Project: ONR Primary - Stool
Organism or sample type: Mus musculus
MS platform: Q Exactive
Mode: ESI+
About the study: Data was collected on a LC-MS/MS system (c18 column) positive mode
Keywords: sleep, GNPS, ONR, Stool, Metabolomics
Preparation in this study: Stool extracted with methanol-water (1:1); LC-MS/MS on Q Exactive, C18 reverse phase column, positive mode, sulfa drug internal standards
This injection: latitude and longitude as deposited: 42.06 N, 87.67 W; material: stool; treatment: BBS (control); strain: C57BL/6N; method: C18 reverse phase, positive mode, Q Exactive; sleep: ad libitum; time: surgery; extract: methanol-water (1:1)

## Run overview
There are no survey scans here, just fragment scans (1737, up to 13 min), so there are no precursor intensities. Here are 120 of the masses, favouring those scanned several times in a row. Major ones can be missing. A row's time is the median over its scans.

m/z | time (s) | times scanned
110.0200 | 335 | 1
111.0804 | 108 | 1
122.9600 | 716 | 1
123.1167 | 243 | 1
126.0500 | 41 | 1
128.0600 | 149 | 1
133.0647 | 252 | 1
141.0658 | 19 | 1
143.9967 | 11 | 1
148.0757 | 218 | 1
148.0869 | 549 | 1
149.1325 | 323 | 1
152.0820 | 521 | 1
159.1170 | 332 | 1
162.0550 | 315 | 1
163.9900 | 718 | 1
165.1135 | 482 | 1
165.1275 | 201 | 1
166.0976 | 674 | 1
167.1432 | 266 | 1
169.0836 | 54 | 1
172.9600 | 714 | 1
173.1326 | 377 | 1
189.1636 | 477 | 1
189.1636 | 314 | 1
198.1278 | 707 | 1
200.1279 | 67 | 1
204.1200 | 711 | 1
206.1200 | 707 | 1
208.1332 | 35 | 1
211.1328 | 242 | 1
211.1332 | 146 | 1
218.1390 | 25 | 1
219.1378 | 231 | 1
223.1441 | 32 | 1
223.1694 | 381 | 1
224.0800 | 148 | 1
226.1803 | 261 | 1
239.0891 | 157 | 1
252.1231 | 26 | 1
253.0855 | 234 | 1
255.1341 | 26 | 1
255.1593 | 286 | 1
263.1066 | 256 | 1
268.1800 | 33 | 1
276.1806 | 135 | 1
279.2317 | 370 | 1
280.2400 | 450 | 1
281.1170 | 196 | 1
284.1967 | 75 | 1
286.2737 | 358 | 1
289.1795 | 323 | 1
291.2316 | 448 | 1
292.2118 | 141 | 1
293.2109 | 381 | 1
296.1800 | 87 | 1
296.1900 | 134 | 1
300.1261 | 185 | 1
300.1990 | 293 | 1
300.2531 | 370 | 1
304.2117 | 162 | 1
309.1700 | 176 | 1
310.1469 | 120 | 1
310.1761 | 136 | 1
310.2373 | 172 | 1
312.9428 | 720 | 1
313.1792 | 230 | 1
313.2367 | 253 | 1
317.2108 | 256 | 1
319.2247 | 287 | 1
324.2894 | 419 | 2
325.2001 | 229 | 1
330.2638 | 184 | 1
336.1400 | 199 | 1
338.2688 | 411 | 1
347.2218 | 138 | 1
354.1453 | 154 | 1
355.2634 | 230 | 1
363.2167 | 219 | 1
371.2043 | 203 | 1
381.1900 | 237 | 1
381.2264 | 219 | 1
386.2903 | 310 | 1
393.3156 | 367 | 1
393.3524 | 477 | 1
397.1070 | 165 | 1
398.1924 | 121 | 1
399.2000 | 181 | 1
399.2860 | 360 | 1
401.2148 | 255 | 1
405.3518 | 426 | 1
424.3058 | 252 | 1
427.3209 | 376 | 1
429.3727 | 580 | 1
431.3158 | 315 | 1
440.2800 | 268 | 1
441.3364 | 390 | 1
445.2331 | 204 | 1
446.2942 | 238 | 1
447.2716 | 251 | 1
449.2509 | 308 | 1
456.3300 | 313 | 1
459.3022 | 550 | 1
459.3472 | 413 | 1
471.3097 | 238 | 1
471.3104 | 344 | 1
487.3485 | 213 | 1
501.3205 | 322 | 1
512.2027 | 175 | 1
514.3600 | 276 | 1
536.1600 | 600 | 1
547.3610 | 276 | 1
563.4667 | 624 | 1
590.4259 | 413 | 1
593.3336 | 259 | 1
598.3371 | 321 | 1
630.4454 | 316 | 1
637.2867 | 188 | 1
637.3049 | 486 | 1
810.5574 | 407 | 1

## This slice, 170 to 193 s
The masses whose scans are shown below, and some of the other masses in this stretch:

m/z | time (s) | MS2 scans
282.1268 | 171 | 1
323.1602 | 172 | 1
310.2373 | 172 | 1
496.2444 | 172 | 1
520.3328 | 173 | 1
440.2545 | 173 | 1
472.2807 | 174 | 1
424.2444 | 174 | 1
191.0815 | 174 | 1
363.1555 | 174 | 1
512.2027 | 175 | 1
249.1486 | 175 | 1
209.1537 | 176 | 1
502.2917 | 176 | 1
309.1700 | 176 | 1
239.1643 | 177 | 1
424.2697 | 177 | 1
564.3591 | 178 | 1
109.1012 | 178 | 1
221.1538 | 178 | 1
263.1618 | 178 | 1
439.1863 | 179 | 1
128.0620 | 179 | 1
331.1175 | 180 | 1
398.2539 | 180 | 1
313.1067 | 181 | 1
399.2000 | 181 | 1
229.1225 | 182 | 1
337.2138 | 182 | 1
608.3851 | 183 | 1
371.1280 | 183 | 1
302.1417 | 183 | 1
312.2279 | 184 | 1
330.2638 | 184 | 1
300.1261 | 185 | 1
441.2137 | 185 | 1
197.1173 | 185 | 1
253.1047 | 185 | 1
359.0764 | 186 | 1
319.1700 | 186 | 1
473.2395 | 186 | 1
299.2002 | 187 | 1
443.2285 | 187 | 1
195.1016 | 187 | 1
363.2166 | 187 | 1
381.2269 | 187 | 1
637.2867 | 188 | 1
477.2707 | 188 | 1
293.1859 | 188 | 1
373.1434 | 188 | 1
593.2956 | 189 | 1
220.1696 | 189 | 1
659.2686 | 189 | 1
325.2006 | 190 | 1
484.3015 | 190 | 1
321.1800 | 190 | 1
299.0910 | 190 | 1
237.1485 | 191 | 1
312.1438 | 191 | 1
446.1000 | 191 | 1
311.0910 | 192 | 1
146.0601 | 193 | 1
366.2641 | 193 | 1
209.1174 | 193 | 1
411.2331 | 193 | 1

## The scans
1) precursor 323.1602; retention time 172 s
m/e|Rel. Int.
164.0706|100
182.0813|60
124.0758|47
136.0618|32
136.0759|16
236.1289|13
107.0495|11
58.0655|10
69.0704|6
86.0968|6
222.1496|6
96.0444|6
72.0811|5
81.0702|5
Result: Tentative composition C16H23N2O5+. This ion alone may not settle the call.
Peak assignments: 236.1289: C13H18NO3+ loss of C3H5NO2 | 222.1496: C13H20NO2+ | 182.0813: C9H12NO3+ | 164.0706: C9H10NO2+ | 136.0759: C8H10NO+ | 124.0758: C7H10NO+ | 107.0495: C7H7O+ | 96.0444: C5H6NO+ | 86.0968: C5H12N+ | 81.0702: C6H9+ | 72.0811: C4H10N+ | 69.0704: C5H9+ | 58.0655: C3H8N+

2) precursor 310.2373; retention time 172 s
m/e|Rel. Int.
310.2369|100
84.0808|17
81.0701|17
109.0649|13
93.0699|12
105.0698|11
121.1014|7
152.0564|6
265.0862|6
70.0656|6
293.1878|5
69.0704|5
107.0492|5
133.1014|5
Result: Ion formula C18H32NO3+; adduct and structure open.
Peak assignments: 310.2369: C18H32NO3+ precursor | 133.1014: C10H13+ | 121.1014: C9H13+ | 109.0649: C7H9O+ | 107.0492: C7H7O+ | 105.0698: C8H9+ | 93.0699: C7H9+ | 81.0701: C6H9+ | 69.0704: C5H9+

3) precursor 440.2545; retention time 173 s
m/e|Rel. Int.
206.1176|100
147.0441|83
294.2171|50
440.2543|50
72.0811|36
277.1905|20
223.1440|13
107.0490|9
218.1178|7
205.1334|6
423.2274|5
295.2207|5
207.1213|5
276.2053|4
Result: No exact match. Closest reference: Dicoumaroyl Spermidine, O=C(C=Cc1ccc(O)cc1)NCCCCNCCCNC(=O)C=Cc1ccc(O)cc1 ([M+H]+ 438.2387), shifted by +2.0157 (+H2). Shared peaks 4, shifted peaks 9. Formula C25H33N3O4, [M+H]+. Reads as two more hydrogens (a reduced form). The formula is firmer than the structure.
Peak assignments: 440.2543: C25H34N3O4+ precursor | 423.2274: C25H31N2O4+ loss of NH3 | 294.2171: C16H28N3O2+ | 277.1905: C16H25N2O2+ | 223.1440: C12H19N2O2+ | 206.1176: C12H16NO2+ | 205.1334: C12H17N2O+ | 147.0441: C9H7O2+ | 72.0811: C4H10N+

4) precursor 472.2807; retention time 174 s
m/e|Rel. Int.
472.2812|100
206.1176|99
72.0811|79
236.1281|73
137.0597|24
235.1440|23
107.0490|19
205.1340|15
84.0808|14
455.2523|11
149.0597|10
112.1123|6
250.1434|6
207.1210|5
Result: C26H38N3O5+; most likely C26H37N3O5 as [M+H]+. No structure assigned. Class: Phenols.
Peak assignments: 472.2812: C26H38N3O5+ precursor | 250.1434: C14H20NO3+ | 236.1281: C13H18NO3+ | 235.1440: C13H19N2O2+ | 206.1176: C12H16NO2+ | 205.1340: C12H17N2O+ | 149.0597: C9H9O2+ | 137.0597: C8H9O2+ | 112.1123: C7H14N+ | 107.0490: C7H7O+ | 84.0808: C5H10N+ | 72.0811: C4H10N+
Candidates for C26H37N3O5 [M+H]+, with the chance of each: COc1cc(CCC(=O)NCCCN(CCCCN)C(=O)CCc2ccc(O)cc2)ccc1O (in silico): 12% | COc1cc(CCC(=O)N(CCCCN)CCCNC(=O)CCc2ccc(O)cc2)ccc1O (in silico): 5% | other: 83%

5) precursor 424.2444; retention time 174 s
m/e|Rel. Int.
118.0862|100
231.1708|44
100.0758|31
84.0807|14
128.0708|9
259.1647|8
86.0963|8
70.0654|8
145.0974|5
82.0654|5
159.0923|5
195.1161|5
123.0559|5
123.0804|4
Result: C21H34N3O6+; most likely C21H33N3O6 as [M+H]+. No structure assigned. Class: Carboxylic acids and derivatives.
Peak assignments: 259.1647: C12H23N2O4+ | 231.1708: C11H23N2O3+ | 195.1161: C15H15+ | 159.0923: C10H11N2+ | 145.0974: C6H13N2O2+ | 128.0708: C6H10NO2+ | 123.0804: C8H11O+ | 123.0559: C6H7N2O+ | 118.0862: C5H12NO2+ | 100.0758: C5H10NO+ | 86.0963: C5H12N+ | 84.0807: C5H10N+ | 82.0654: C5H8N+ | 70.0654: C4H8N+

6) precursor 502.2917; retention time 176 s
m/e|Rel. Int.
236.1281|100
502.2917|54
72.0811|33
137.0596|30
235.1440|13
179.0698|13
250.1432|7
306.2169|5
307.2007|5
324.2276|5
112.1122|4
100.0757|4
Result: C27H40N3O6+; most likely C27H39N3O6 as [M+H]+. No structure assigned. Class: Phenols.
Peak assignments: 502.2917: C27H40N3O6+ precursor | 324.2276: C17H30N3O3+ | 307.2007: C17H27N2O3+ | 306.2169: C17H28N3O2+ | 250.1432: C14H20NO3+ | 236.1281: C13H18NO3+ | 235.1440: C13H19N2O2+ | 179.0698: C10H11O3+ | 137.0596: C8H9O2+ | 112.1122: C7H14N+ | 100.0757: C5H10NO+ | 72.0811: C4H10N+
Candidates for C27H39N3O6 [M+H]+, with the chance of each: COc1cc(CCC(=O)NCCCCNCCCNC(=O)CCc2ccc(O)c(OC)c2)ccc1O (in silico): 16% | COc1ccc(CCC(=O)NCCCCNCCCNC(=O)CCc2ccc(OC)c(O)c2)cc1O (in silico): 3% | other: 81%

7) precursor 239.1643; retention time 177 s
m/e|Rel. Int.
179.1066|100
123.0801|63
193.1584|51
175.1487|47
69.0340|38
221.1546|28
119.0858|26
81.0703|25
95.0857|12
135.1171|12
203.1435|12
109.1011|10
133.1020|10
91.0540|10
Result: C14H23O3+; most likely C14H22O3 as [M+H]+. No structure assigned.
Peak assignments: 221.1546: C14H21O2+ loss of H2O | 203.1435: C14H19O+ loss of 2 H2O | 193.1584: C13H21O+ loss of CH2O2 | 179.1066: C11H15O2+ loss of C3H8O | 175.1487: C13H19+ loss of CH2O2 + H2O | 135.1171: C10H15+ | 133.1020: C10H13+ | 123.0801: C8H11O+ | 119.0858: C9H11+ | 109.1011: C8H13+ | 95.0857: C7H11+ | 91.0540: C7H7+ | 81.0703: C6H9+ | 69.0340: C4H5O+

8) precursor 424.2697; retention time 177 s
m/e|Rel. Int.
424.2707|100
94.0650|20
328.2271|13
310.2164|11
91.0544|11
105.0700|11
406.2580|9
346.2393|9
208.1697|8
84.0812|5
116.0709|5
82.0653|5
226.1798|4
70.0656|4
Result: Ion formula C23H38NO6+; adduct and structure open.
Peak assignments: 424.2707: C23H38NO6+ precursor | 406.2580: C23H36NO5+ loss of H2O | 346.2393: C21H32NO3+ loss of C2H6O3 | 328.2271: C21H30NO2+ | 310.2164: C21H28NO+ | 226.1798: C13H24NO2+ | 208.1697: C13H22NO+ | 116.0709: C5H10NO2+ | 105.0700: C8H9+ | 94.0650: C6H8N+ | 91.0544: C7H7+ | 84.0812: C5H10N+ | 82.0653: C5H8N+ | 70.0656: C4H8N+

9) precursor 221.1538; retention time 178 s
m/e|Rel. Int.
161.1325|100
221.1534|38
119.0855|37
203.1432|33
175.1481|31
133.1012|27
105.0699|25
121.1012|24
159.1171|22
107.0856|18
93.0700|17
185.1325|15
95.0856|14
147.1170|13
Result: Elutes with scan 7, and the two masses fit one molecule, C14H22O3, as [M+H]+ there and [M+H-H2O]+ here. So this ion is probably C14H21O2+.
Peak assignments: 221.1534: C14H21O2+ precursor | 203.1432: C14H19O+ loss of H2O | 185.1325: C14H17+ loss of 2 H2O | 175.1481: C13H19+ loss of CH2O2 | 161.1325: C12H17+ loss of C2H4O2 | 159.1171: C12H15+ loss of C2H6O2 | 147.1170: C11H15+ loss of C3H6O2 | 133.1012: C10H13+ loss of C4H8O2 | 121.1012: C9H13+ | 119.0855: C9H11+ | 107.0856: C8H11+ | 105.0699: C8H9+ | 95.0856: C7H11+ | 93.0700: C7H9+

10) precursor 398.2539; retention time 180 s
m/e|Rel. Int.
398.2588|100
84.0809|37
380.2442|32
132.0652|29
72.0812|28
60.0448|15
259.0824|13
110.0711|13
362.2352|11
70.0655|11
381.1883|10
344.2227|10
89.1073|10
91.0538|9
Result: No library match. Candidate ion formulas, none certain: C21H36NO6+ 0.90. The first would be C21H35NO6 as [M+H]+. Assuming C21H36NO6+: fragment formulas: 380.2442 C21H34NO5+, 344.2227 C21H30NO3+, 132.0652 C5H10NO3+, 91.0538 C7H7+, 84.0809 C5H10N+, 72.0812 C4H10N+, 70.0655 C4H8N+, 60.0448 C2H6NO+. Precursor loses H2O to 380.2442, 3 H2O to 344.2227.

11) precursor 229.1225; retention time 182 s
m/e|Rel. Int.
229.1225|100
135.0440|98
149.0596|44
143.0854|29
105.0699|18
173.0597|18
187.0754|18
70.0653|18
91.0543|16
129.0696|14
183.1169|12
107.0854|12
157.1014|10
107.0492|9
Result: Precursor ion composition C15H17O2+; no structure assigned.
Peak assignments: 229.1225: C15H17O2+ precursor | 187.0754: C12H11O2+ loss of C3H6 | 183.1169: C14H15+ loss of CH2O2 | 173.0597: C11H9O2+ loss of C4H8 | 157.1014: C12H13+ loss of C3H4O2 | 149.0596: C9H9O2+ loss of C6H8 | 143.0854: C11H11+ loss of C4H6O2 | 135.0440: C8H7O2+ loss of C7H10 | 129.0696: C10H9+ | 107.0854: C8H11+ | 107.0492: C7H7O+ | 105.0699: C8H9+ | 91.0543: C7H7+

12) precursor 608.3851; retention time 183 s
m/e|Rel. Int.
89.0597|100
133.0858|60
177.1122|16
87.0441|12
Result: C26H54O14, [M+NH4]+: HO-PEG13-OH or an isomer (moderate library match). OCCOCCOCCOCCOCCOCCOCCOCCOCCOCCOCCOCCOCCO.
Peak assignments: 177.1122: C8H17O4+ | 133.0858: C6H13O3+ | 89.0597: C4H9O2+ | 87.0441: C4H7O2+

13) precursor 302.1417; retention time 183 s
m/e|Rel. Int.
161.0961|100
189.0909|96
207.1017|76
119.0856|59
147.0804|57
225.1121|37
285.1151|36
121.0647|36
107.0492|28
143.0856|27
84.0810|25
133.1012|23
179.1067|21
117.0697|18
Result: Ion formula C14H24NO4S+; adduct and structure open.
Peak assignments: 285.1151: C14H21O4S+ loss of NH3 | 225.1121: C12H17O4+ loss of C2H7NS | 207.1017: C12H15O3+ | 189.0909: C12H13O2+ | 179.1067: C11H15O2+ | 161.0961: C11H13O+ | 147.0804: C10H11O+ | 143.0856: C11H11+ | 133.1012: C10H13+ | 121.0647: C8H9O+ | 119.0856: C9H11+ | 117.0697: C9H9+ | 107.0492: C7H7O+

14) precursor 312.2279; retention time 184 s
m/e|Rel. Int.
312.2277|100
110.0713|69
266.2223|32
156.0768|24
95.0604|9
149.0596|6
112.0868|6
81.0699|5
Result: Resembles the [M+H]+ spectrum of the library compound (CCCCCC(CC)NC(Cc1cnc[nH]1)C(=O)O, m/z 268.2020); the precursor differs by +C2H4O. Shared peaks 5, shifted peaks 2. So [M+H]+ of C16H29N3O3. The scaffold is a hypothesis.
Peak assignments: 312.2277: C16H30N3O3+ precursor | 266.2223: C15H28N3O+ loss of CH2O2 | 156.0768: C6H10N3O2+ | 112.0868: C5H10N3+ | 110.0713: C5H8N3+ | 95.0604: C5H7N2+

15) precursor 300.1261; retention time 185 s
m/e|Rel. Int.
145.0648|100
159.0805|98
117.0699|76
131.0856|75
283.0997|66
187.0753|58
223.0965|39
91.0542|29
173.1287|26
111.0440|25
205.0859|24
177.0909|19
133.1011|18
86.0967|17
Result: Ion formula C14H22NO4S+; adduct and structure open.
Peak assignments: 283.0997: C14H19O4S+ loss of NH3 | 223.0965: C12H15O4+ loss of C2H7NS | 205.0859: C12H13O3+ | 187.0753: C12H11O2+ | 177.0909: C11H13O2+ | 159.0805: C11H11O+ | 145.0648: C10H9O+ | 133.1011: C10H13+ | 131.0856: C10H11+ | 117.0699: C9H9+ | 111.0440: C6H7O2+ | 91.0542: C7H7+

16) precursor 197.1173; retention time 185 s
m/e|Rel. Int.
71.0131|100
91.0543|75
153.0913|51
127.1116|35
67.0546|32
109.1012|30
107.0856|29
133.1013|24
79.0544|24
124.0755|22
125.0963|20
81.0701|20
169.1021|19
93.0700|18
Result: Level 4: C11H17O3+.
Peak assignments: 153.0913: C9H13O2+ loss of C2H4O | 133.1013: C10H13+ loss of CH2O2 + H2O | 127.1116: C8H15O+ loss of C3H2O2 | 125.0963: C8H13O+ loss of C3H4O2 | 109.1012: C8H13+ loss of C3H4O3 | 107.0856: C8H11+ loss of C3H6O3 | 93.0700: C7H9+ | 91.0543: C7H7+ | 81.0701: C6H9+ | 79.0544: C6H7+ | 71.0131: C3H3O2+ | 67.0546: C5H7+

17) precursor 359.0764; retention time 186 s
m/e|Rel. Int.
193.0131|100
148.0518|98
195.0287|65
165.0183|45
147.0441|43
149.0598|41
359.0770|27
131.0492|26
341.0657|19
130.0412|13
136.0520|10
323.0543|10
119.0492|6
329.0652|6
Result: C18H15O8+; most likely C18H14O8 as [M+H]+. No structure assigned. Class: Coumarinolignans.
Peak assignments: 359.0770: C18H15O8+ precursor | 341.0657: C18H13O7+ loss of H2O | 329.0652: C17H13O7+ loss of CH2O | 323.0543: C18H11O6+ loss of 2 H2O | 195.0287: C9H7O5+ | 193.0131: C9H5O5+ | 165.0183: C8H5O4+ | 149.0598: C9H9O2+ | 148.0518: C9H8O2+• | 147.0441: C9H7O2+ | 136.0520: C8H8O2+• | 131.0492: C9H7O+ | 130.0412: C9H6O+• | 119.0492: C8H7O+
Candidates for C18H14O8 [M+H]+, with the chance of each: O=c1ccc2cc3c(c(O)c2o1)OC(CO)C(c1ccc(O)c(O)c1)O3 (in silico): 6% | O=c1ccc2cc(O)c3c(c2o1)OC(CO)C(c1ccc(O)c(O)c1)O3 (in silico): 6% | other: 88%

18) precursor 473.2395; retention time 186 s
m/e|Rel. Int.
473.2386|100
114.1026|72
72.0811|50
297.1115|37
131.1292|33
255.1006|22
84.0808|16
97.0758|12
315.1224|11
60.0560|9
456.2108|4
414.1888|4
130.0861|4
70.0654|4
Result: C24H33N4O6+; most likely C24H32N4O6 as [M+H]+. No structure assigned.
Peak assignments: 473.2386: C24H33N4O6+ precursor | 315.1224: C18H19O5+ | 297.1115: C18H17O4+ | 255.1006: C14H13N3O2+• | 131.1292: C5H15N4+ | 130.0861: C6H12NO2+ | 114.1026: C5H12N3+ | 97.0758: C5H9N2+ | 84.0808: C5H10N+ | 72.0811: C4H10N+ | 70.0654: C4H8N+

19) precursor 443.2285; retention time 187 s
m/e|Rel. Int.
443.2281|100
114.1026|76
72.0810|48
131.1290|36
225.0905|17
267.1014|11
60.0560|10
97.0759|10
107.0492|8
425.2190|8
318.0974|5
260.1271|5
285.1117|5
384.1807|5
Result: C23H31N4O5+; most likely C23H30N4O5 as [M+H]+. No structure assigned.
Peak assignments: 443.2281: C23H31N4O5+ precursor | 425.2190: C23H29N4O4+ loss of H2O | 384.1807: C22H26NO5+ loss of CH5N3 | 285.1117: C17H17O4+ | 267.1014: C17H15O3+ | 225.0905: C15H13O2+ | 131.1290: C5H15N4+ | 114.1026: C5H12N3+ | 107.0492: C7H7O+ | 97.0759: C5H9N2+ | 72.0810: C4H10N+

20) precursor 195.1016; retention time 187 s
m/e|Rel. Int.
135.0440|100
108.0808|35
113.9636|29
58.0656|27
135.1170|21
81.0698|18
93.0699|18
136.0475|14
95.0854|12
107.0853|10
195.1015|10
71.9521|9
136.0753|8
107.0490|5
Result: C11H15O3+; most likely C11H14O3 as [M+H]+. No structure assigned.
Peak assignments: 195.1015: C11H15O3+ precursor | 135.0440: C8H7O2+ loss of C3H8O | 107.0853: C8H11+ loss of C3H4O3 | 107.0490: C7H7O+ loss of C4H8O2 | 95.0854: C7H11+ | 93.0699: C7H9+ | 81.0698: C6H9+

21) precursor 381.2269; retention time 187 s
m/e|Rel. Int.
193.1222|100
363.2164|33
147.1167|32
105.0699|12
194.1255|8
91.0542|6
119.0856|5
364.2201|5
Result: Tentative composition C21H33O6+. This ion alone may not settle the call.
Peak assignments: 363.2164: C21H31O5+ loss of H2O | 193.1222: C12H17O2+ | 147.1167: C11H15+ | 119.0856: C9H11+ | 105.0699: C8H9+ | 91.0542: C7H7+

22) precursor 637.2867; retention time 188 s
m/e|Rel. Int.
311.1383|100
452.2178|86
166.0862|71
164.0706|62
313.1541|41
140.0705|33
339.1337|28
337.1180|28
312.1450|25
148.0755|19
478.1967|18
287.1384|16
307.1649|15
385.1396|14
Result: C33H41N4O9+; most likely C33H40N4O9 as [M+H]+. No structure assigned. Class: Tetrapyrroles and derivatives.
Peak assignments: 478.1967: C26H28N3O6+ | 452.2178: C25H30N3O5+ | 385.1396: C20H21N2O6+ | 339.1337: C19H19N2O4+ | 337.1180: C19H17N2O4+ | 313.1541: C18H21N2O3+ | 312.1450: C15H22NO6+ | 311.1383: C18H19N2O3+ | 307.1649: C16H23N2O4+ | 287.1384: C16H19N2O3+ | 166.0862: C9H12NO2+ | 164.0706: C9H10NO2+ | 148.0755: C9H10NO+ | 140.0705: C7H10NO2+
Candidates for C33H40N4O9 [M+H]+, with the chance of each: CC1=C(CCC(=O)O)C(=Cc2[nH]c(CC3NC(=O)C(C(O)CO)=C3C)c(C)c2CCC(=O)O)N=C1C=C1NC(=O)C(C)=C1CCO (in silico): 6% | Cc1c(C=O)[nH]c(Cc2[nH]c3c(c2C)C(=O)C(C(=O)O)C3c2[nH]c(CC3NC(=O)C(CO)C3C)c(C)c2CCC(=O)O)c1CCO (in silico): 5% | other: 89%

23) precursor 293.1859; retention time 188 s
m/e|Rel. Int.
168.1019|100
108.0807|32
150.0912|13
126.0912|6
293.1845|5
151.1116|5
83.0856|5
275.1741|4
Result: Ion formula C16H25N2O3+; adduct and structure open.
Peak assignments: 293.1845: C16H25N2O3+ precursor | 168.1019: C9H14NO2+ | 151.1116: C10H15O+ | 150.0912: C9H12NO+ | 126.0912: C7H12NO+ | 108.0807: C7H10N+ | 83.0856: C6H11+

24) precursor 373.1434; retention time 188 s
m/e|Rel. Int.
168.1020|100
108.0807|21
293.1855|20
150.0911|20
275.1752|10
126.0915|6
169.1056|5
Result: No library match. Candidate ion formulas, none certain: C16H25N2O6S+ 0.20. Fragments with one fitting formula: 150.0911 C9H12NO+, 126.0915 C7H12NO+, 108.0807 C7H10N+.

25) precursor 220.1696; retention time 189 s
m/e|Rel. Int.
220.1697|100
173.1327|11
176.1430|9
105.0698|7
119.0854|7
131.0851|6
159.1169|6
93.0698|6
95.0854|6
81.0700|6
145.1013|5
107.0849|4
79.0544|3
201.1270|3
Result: C14H22NO+; most likely C14H21NO as [M+H]+. No structure assigned.
Peak assignments: 220.1697: C14H22NO+ precursor | 176.1430: C12H18N+ loss of C2H4O | 173.1327: C13H17+ loss of CH5NO | 159.1169: C12H15+ loss of C2H7NO | 145.1013: C11H13+ loss of C3H9NO | 131.0851: C10H11+ loss of C4H11NO | 119.0854: C9H11+ | 107.0849: C8H11+ | 105.0698: C8H9+ | 95.0854: C7H11+ | 93.0698: C7H9+ | 81.0700: C6H9+ | 79.0544: C6H7+

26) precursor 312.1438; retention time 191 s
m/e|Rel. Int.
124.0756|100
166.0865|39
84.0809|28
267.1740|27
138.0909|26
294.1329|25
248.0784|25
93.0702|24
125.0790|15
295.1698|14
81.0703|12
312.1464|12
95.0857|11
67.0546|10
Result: Ion formula C15H22NO6+; adduct and structure open.
Peak assignments: 312.1464: C15H22NO6+ precursor | 294.1329: C15H20NO5+ loss of H2O | 166.0865: C9H12NO2+ | 138.0909: C8H12NO+ | 124.0756: C7H10NO+ | 95.0857: C7H11+ | 93.0702: C7H9+ | 84.0809: C5H10N+ | 81.0703: C6H9+ | 67.0546: C5H7+

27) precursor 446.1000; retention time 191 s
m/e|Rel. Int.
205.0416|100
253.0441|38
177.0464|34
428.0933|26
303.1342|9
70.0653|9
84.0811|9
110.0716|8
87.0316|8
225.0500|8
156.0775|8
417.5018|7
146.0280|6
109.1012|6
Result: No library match. No confident formula. Fragments with one fitting formula: 110.0716 C5H8N3+, 109.1012 C8H13+, 84.0811 C5H10N+, 70.0653 C4H8N+.

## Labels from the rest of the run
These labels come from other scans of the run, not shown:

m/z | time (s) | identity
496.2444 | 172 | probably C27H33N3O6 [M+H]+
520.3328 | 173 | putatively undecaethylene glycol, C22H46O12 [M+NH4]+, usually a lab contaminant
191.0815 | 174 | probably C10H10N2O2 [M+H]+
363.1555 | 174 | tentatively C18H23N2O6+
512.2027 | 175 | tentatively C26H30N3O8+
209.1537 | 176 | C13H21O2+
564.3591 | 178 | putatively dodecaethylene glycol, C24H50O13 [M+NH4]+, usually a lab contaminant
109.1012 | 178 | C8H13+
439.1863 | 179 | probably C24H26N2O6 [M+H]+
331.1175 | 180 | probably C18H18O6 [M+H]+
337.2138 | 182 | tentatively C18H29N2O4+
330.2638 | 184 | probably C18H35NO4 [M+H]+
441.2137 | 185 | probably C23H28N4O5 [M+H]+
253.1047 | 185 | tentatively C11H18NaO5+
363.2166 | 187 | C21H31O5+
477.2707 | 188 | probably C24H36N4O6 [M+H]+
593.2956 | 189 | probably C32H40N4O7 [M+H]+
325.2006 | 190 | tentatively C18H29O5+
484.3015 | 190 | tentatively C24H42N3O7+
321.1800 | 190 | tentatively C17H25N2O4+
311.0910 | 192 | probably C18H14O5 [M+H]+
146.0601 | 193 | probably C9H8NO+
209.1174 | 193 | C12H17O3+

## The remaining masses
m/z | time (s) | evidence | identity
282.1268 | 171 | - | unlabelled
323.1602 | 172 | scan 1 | tentatively C16H23N2O5+
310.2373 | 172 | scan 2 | C18H32NO3+
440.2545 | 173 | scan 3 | probably C25H33N3O4 [M+H]+
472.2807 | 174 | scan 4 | probably C26H37N3O5 [M+H]+
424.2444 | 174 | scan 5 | probably C21H33N3O6 [M+H]+
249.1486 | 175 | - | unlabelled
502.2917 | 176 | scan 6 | probably C27H39N3O6 [M+H]+
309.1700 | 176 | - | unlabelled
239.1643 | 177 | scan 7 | probably C14H22O3 [M+H]+
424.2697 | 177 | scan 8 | C23H38NO6+
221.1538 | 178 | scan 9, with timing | probably [M+H-H2O]+ of the molecule that gives 239.1643 (C14H22O3)
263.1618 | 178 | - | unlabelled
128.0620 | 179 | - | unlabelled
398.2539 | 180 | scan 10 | unlabelled
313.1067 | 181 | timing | probably [M+H-H2O]+ of the molecule that gives 331.1175 (C18H18O6)
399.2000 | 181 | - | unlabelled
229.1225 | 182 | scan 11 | C15H17O2+
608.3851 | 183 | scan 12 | tentatively HO-PEG13-OH or an isomer, C26H54O14 [M+NH4]+, usually a lab contaminant
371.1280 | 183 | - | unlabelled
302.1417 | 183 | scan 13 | C14H24NO4S+
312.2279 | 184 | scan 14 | probably C16H29N3O3 [M+H]+
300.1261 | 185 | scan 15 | C14H22NO4S+
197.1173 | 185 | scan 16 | C11H17O3+
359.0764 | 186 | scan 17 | probably C18H14O8 [M+H]+
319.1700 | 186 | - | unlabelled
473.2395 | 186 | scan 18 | probably C24H32N4O6 [M+H]+
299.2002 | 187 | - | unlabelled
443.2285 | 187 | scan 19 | probably C23H30N4O5 [M+H]+
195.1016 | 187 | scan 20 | probably C11H14O3 [M+H]+
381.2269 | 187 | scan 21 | tentatively C21H33O6+
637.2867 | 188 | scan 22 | probably C33H40N4O9 [M+H]+
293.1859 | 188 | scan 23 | C16H25N2O3+
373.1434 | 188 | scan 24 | unlabelled
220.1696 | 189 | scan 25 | probably C14H21NO [M+H]+
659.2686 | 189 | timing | probably [M+Na]+ of the molecule that gives 637.2867 (C33H40N4O9)
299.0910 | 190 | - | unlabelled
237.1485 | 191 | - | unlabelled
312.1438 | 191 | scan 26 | C15H22NO6+
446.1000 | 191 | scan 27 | unlabelled
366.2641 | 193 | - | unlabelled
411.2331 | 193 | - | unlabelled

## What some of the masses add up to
- At 177 s, 2 masses probably come from one molecule, C14H22O3: 239.1643 [M+H]+ and 221.1538 [M+H-H2O]+.
- At 180 s, 2 masses probably come from one molecule, C18H18O6: 331.1175 [M+H]+ and 313.1067 [M+H-H2O]+.
- At 188 s, 2 masses probably come from one molecule, C33H40N4O9: 637.2867 [M+H]+ and 659.2686 [M+Na]+.